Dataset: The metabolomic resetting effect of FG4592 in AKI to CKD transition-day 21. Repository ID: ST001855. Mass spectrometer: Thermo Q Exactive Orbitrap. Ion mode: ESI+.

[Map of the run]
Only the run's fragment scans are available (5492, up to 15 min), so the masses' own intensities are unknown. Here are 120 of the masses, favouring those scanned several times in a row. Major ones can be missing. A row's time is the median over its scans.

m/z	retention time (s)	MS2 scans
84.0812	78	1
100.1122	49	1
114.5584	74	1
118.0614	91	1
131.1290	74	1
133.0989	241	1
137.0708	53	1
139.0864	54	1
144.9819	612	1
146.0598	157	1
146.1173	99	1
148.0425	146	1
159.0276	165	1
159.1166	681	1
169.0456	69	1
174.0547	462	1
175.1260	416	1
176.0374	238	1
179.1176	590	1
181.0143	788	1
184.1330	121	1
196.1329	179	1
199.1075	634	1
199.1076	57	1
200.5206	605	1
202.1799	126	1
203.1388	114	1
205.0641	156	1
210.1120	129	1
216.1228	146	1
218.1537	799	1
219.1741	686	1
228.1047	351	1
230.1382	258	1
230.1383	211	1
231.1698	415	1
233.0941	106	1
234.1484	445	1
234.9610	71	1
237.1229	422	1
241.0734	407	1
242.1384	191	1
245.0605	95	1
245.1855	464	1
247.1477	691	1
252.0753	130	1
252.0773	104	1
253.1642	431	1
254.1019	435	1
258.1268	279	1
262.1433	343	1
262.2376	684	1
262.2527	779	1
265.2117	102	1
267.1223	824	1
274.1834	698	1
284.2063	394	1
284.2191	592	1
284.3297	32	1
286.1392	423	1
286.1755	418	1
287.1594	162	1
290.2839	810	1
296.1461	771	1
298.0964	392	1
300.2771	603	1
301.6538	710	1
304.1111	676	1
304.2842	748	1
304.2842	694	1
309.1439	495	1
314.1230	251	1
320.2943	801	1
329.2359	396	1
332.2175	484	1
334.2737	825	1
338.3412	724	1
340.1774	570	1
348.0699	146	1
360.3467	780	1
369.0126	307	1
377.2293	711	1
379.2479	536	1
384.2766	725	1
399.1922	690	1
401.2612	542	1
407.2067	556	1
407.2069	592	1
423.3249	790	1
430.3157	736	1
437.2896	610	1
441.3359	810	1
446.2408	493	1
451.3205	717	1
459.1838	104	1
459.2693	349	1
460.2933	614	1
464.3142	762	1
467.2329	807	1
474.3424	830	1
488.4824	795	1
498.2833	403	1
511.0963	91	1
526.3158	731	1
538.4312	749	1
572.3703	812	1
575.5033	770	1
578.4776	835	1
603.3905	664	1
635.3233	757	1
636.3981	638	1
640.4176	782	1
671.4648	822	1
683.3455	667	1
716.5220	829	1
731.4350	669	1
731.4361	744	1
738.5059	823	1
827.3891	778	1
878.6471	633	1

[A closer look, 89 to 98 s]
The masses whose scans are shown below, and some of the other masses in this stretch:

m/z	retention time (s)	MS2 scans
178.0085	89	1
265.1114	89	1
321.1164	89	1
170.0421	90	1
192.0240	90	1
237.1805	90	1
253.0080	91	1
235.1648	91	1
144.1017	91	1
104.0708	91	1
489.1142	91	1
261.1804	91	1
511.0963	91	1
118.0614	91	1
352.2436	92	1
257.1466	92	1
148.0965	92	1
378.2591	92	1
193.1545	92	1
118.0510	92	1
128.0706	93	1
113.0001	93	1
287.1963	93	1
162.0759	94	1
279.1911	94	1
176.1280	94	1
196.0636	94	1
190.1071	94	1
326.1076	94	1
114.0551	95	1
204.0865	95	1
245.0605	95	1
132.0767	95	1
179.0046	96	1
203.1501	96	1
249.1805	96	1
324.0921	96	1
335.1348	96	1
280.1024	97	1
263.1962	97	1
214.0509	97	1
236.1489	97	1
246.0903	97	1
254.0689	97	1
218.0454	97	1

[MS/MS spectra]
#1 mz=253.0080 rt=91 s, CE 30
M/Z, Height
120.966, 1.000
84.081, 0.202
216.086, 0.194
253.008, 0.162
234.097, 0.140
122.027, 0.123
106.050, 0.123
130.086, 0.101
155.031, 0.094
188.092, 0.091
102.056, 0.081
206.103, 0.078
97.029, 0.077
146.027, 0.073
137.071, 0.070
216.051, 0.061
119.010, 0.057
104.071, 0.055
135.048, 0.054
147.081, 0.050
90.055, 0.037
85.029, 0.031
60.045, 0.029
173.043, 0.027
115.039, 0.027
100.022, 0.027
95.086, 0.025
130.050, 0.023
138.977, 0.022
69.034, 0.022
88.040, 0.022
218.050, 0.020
Losses from the precursor: C5H8O4 to 120.966.

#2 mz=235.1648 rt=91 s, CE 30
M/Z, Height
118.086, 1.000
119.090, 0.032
Ion formula C10H23N2O4+; adduct and structure open. Estimated probability 0.97.
Annotated peaks: 118.086 = C5H12NO2+

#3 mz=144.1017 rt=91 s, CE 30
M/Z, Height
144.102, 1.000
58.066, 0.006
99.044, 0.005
Ion formula C7H14NO2+; adduct and structure open. Estimated probability 0.99.
Annotated peaks: 58.066 = C3H8N+ | 99.044 = C5H7O2+ | 144.102 = precursor

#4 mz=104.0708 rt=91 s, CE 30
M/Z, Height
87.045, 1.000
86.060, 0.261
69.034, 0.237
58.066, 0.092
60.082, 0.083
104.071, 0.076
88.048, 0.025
gamma-Aminobutyric acid, C4H9NO2, [M+H]+, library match (level 2). SMILES NCCCC(=O)O The spectrum does not separate it from 3-aminoisobutanoic acid (CC(CN)C(=O)O).
Annotated peaks: 60.082 = C3H10N+ | 69.034 = C4H5O+ | 86.060 = C4H8NO+ | 87.045 = C4H7O2+ | 104.071 = precursor

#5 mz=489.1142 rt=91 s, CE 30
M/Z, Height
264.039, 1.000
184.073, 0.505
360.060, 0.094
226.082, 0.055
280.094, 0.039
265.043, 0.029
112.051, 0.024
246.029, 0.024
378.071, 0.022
Putatively Citicoline (C14H26N4O11P2, [M+H]+): C[N+](C)(C)CCOP(=O)([O-])OP(=O)(O)OCC1OC(n2ccc(N)nc2=O)C(O)C1O.
Annotated peaks: 112.051 = C4H6N3O+ (*n1ccc(N)nc1=O) | 184.073 = C5H15NO4P+ phosphocholine head group | 226.082 = C9H12N3O4+ (*CC1OC(n2ccc(N)nc2=O)C(O)C1O) | 280.094 = C12H14N3O5+ | 360.060 = C12H15N3O8P+

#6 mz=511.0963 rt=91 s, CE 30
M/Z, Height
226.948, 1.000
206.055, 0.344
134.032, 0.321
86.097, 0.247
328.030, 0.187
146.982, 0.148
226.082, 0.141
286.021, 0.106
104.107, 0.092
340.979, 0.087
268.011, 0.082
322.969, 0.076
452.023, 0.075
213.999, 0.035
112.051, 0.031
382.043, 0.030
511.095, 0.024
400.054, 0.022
Elutes with scan 5, and the two masses fit one molecule, C14H26N4O11P2, as [M+H]+ there and [M+Na]+ here. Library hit: Citicoline; C14H26N4O11P2; [M+Na]+; C[N+](C)(C)CCOP(=O)([O-])OP(=O)(O)OCC1OC(n2ccc(N)nc2=O)C(O)C1O.
Annotated peaks: 86.097 = C5H12N+ | 104.107 = C5H14NO+ choline | 112.051 = C4H6N3O+ (*n1ccc(N)nc1=O) | 134.032 = C4H5N3NaO+ | 146.982 = C2H5NaO4P+ | 452.023 = C11H17N3NaO11P2+ | 511.095 = precursor

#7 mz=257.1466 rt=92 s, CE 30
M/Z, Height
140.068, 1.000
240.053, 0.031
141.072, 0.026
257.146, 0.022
Ion formula C10H22N2NaO4+; adduct and structure open. Estimated probability 0.95.
Annotated peaks: 140.068 = C5H11NNaO2+ | 257.146 = precursor

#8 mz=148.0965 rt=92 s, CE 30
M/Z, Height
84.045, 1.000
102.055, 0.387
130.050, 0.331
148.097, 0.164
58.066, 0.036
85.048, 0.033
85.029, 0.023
Ion formula C6H14NO3+; adduct and structure open. Estimated probability 1.00.
Annotated peaks: 84.045 = C4H6NO+ | 102.055 = C4H8NO2+ | 148.097 = precursor

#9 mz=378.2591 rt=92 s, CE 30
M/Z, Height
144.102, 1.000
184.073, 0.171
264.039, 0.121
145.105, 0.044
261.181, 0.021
Fragments with one fitting formula: 144.102 C7H14NO2+. Ranked ion formulas (unconfirmed): C17H36N3O6+, score 0.37.

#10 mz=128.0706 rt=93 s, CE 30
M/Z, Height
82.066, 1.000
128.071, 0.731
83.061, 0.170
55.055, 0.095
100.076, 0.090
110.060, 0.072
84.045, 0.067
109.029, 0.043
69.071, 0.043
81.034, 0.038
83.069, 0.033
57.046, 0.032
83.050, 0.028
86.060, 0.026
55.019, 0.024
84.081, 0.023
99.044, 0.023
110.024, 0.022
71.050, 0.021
Ion formula C6H10NO2+; adduct and structure open. Estimated probability 1.00.
Annotated peaks: 55.055 = C4H7+ | 69.071 = C5H9+ | 82.066 = C5H8N+ | 84.045 = C4H6NO+ | 100.076 = C5H10NO+ | 110.060 = C6H8NO+ | 128.071 = precursor

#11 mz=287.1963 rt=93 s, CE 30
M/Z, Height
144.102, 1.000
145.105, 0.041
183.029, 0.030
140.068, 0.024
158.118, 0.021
Ion formula C14H27N2O4+; adduct and structure open. Estimated probability 0.98. Likely class: Carboxylic acids and derivatives.
Annotated peaks: 144.102 = C7H14NO2+

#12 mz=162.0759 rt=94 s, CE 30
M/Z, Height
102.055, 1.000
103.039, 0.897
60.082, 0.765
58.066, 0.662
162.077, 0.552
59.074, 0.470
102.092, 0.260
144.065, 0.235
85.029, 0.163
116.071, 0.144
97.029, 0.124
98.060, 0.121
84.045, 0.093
Ion formula C6H12NO4+; adduct and structure open. Estimated probability 1.00.
Candidates for C6H11NO4 [M+H]+, with the chance of each: 3-aminoadipic acid, NC(CCC(=O)O)CC(=O)O: 0.05 | Aminoadipate, NC(CCCC(=O)O)C(=O)O: 0.04 | 6-amino-4-hydroxy-6-oxohexanoic acid, NC(=O)CC(O)CCC(=O)O: 0.04 | something else: 0.87
Annotated peaks: 58.066 = C3H8N+ | 60.082 = C3H10N+ | 84.045 = C4H6NO+ | 85.029 = C4H5O2+ | 97.029 = C5H5O2+ | 98.060 = C5H8NO+ | 102.055 = C4H8NO2+ | 103.039 = C4H7O3+ | 116.071 = C5H10NO2+ | 144.065 = C6H10NO3+ | 162.077 = precursor

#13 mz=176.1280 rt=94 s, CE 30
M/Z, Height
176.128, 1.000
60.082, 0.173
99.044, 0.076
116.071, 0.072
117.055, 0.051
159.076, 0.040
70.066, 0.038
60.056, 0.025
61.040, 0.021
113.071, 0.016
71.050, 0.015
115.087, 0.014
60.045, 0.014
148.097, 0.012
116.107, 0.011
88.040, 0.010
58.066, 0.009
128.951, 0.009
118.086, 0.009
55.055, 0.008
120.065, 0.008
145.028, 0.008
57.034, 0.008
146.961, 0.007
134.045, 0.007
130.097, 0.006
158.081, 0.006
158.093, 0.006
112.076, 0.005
Ion C8H18NO3+, likely [M+H]+ of C8H17NO3; structure open. Estimated probability 0.77.
Annotated peaks: 55.055 = C4H7+ | 57.034 = C3H5O+ | 58.066 = C3H8N+ | 60.045 = C2H6NO+ | 60.082 = C3H10N+ | 70.066 = C4H8N+ | 71.050 = C4H7O+ | 88.040 = C3H6NO2+ | 99.044 = C5H7O2+ | 116.071 = C5H10NO2+ | 116.107 = C6H14NO+ | 117.055 = C5H9O3+ | 118.086 = C5H12NO2+ | 120.065 = C4H10NO3+ | 148.097 = C6H14NO3+ | 176.128 = precursor

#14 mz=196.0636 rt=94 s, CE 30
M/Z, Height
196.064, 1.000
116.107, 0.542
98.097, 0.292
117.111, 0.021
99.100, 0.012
Ion C6H14NO4S+, likely [M+H]+ of C6H13NO4S; structure open. Estimated probability 0.92.
Annotated peaks: 98.097 = C6H12N+ | 116.107 = C6H14NO+ | 196.064 = precursor

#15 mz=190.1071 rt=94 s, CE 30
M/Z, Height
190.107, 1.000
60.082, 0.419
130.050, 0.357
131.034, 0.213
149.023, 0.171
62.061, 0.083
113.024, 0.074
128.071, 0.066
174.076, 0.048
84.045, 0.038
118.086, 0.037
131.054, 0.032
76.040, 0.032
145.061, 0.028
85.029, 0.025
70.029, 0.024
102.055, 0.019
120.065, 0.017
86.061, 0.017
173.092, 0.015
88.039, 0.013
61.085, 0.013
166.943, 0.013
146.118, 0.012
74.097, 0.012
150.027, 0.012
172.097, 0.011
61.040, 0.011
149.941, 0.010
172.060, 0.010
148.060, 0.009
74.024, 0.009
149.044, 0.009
Ion formula C8H16NO4+; adduct and structure open. Estimated probability 0.99.
Annotated peaks: 60.082 = C3H10N+ | 62.061 = C2H8NO+ | 70.029 = C3H4NO+ | 76.040 = C2H6NO2+ | 84.045 = C4H6NO+ | 85.029 = C4H5O2+ | 102.055 = C4H8NO2+ | 113.024 = C5H5O3+ | 118.086 = C5H12NO2+ | 120.065 = C4H10NO3+ | 128.071 = C6H10NO2+ | 130.050 = C5H8NO3+ | 131.034 = C5H7O4+ | 174.076 = C7H12NO4+ | 190.107 = precursor

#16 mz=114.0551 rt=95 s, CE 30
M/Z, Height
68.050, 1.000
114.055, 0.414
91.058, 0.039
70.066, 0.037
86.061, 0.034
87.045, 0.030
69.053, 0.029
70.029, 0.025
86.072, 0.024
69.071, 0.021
Ion formula C5H8NO2+; adduct and structure open. Estimated probability 1.00.
Candidates, with the chance of each: 1-Pyrroline-5-carboxylic acid, O=C(O)C1CCC=N1 as [M+H]+: 0.35 | 4-hydroxyproline, O=C(O)C1CC(O)CN1 as [M+H-H2O]+: 0.05 | Propargylglycine, C#CCC(N)C(=O)O as [M+H]+: 0.04 | Acetic acid, 2-(prop-2-ynylamino)-, C#CCNCC(=O)O as [M+H]+: 0.03 | something else: 0.53
Annotated peaks: 68.050 = C4H6N+ | 114.055 = precursor

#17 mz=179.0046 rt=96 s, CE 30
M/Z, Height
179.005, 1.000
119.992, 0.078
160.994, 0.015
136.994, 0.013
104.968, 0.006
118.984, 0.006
Putatively Arsenobetaine (C5H11AsO2, [M+H]+): C[As+](C)(C)CC(=O)[O-]

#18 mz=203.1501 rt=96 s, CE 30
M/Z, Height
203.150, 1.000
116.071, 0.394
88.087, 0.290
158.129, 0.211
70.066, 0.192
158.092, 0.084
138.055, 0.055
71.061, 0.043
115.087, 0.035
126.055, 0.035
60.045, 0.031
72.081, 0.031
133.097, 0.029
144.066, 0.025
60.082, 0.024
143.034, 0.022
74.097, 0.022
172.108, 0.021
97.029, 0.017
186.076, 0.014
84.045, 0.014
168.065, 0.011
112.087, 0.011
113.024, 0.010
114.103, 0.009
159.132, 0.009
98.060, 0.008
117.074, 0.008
Ion formula C8H19N4O2+; adduct and structure open. Estimated probability 1.00.
Annotated peaks: 60.045 = C2H6NO+ | 60.082 = C3H10N+ | 70.066 = C4H8N+ | 71.061 = C3H7N2+ | 72.081 = C4H10N+ | 74.097 = C4H12N+ | 88.087 = C3H10N3+ | 97.029 = C5H5O2+ | 115.087 = C5H11N2O+ | 116.071 = C5H10NO2+ | 133.097 = C5H13N2O2+ | 158.092 = C6H12N3O2+ | 158.129 = C7H16N3O+ | 172.108 = C7H14N3O2+ | 203.150 = precursor

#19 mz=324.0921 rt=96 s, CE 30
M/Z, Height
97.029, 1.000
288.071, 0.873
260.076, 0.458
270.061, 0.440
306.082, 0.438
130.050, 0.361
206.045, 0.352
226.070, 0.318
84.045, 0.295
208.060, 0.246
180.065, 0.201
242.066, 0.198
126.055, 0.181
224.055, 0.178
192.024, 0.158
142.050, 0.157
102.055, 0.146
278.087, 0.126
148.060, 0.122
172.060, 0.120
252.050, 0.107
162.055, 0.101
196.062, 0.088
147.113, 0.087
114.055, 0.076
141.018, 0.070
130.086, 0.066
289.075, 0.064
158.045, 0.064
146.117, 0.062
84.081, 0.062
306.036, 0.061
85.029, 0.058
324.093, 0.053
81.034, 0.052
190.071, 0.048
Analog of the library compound (O=CC(NC(CCC(=O)O)C(=O)O)C(O)C(O)C(O)CO); mass difference +13.9793, +O -H2. 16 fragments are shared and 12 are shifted. Formula C11H17NO10, [M+H]+. The scaffold is a hypothesis.
Annotated peaks: 84.045 = C4H6NO+ | 85.029 = C4H5O2+ | 97.029 = C5H5O2+ | 102.055 = C4H8NO2+ | 114.055 = C5H8NO2+ | 126.055 = C6H8NO2+ | 130.050 = C5H8NO3+ | 141.018 = C6H5O4+ | 142.050 = C6H8NO3+ | 148.060 = C5H10NO4+ | 158.045 = C6H8NO4+ | 172.060 = C7H10NO4+ | 180.065 = C9H10NO3+ | 190.071 = C7H12NO5+ | 206.045 = C10H8NO4+ | 208.060 = C10H10NO4+ | 224.055 = C10H10NO5+ | 242.066 = C10H12NO6+ | 260.076 = C10H14NO7+ | 270.061 = C11H12NO7+ | 278.087 = C10H16NO8+ | 288.071 = C11H14NO8+ | 306.082 = C11H16NO9+ | 324.093 = precursor

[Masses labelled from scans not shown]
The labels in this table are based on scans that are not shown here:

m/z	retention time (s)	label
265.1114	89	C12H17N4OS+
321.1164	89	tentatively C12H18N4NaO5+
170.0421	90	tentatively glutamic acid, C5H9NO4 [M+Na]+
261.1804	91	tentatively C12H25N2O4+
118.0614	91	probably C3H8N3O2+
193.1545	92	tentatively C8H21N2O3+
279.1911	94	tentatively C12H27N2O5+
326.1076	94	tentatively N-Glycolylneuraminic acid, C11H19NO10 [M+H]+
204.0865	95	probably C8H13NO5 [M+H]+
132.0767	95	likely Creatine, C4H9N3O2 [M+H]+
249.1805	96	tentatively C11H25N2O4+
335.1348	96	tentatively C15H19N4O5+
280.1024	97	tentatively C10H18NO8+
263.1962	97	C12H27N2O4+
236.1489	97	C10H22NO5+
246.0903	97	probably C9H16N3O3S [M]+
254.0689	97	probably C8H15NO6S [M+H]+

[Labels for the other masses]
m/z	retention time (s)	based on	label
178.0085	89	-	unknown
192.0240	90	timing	probably [M+2Na-H]+ of the molecule that gives 170.0421 (tentatively glutamic acid)
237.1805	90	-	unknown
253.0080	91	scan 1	unknown
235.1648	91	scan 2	C10H23N2O4+
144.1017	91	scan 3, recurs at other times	C7H14NO2+ (perhaps background, or a peak's tail)
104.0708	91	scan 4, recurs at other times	putatively gamma-Aminobutyric acid or an isomer, C4H9NO2 [M+H]+ (perhaps background, or a peak's tail)
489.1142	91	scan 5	putatively Citicoline, C14H26N4O11P2 [M+H]+
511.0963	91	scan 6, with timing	probably [M+Na]+ of the molecule that gives 489.1142 (putatively Citicoline)
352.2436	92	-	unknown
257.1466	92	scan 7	C10H22N2NaO4+
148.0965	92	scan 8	C6H14NO3+
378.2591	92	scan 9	unknown
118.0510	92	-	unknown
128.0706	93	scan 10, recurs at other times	C6H10NO2+ (perhaps background, or a peak's tail)
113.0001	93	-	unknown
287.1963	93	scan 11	C14H27N2O4+
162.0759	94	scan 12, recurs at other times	C6H12NO4+ (perhaps background, or a peak's tail)
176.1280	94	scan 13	probably C8H17NO3 [M+H]+
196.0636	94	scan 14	probably C6H13NO4S [M+H]+
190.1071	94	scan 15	C8H16NO4+
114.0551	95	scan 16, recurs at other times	C5H8NO2+ (perhaps background, or a peak's tail)
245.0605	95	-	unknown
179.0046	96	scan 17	putatively Arsenobetaine, C5H11AsO2 [M+H]+
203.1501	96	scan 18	C8H19N4O2+
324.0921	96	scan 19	probably C11H17NO10 [M+H]+
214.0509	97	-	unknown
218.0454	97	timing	probably [M+Na]+ of the molecule that gives 196.0636 (C6H13NO4S)

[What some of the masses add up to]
- At 90 s, 2 masses probably come from one molecule, tentatively glutamic acid (C5H9NO4): 170.0421 [M+Na]+ and 192.0240 [M+2Na-H]+.
- At 91 s, 2 masses probably come from one molecule, putatively Citicoline (C14H26N4O11P2): 489.1142 [M+H]+ and 511.0963 [M+Na]+.
- At 94 s, 2 masses probably come from one molecule, C6H13NO4S: 196.0636 [M+H]+ and 218.0454 [M+Na]+.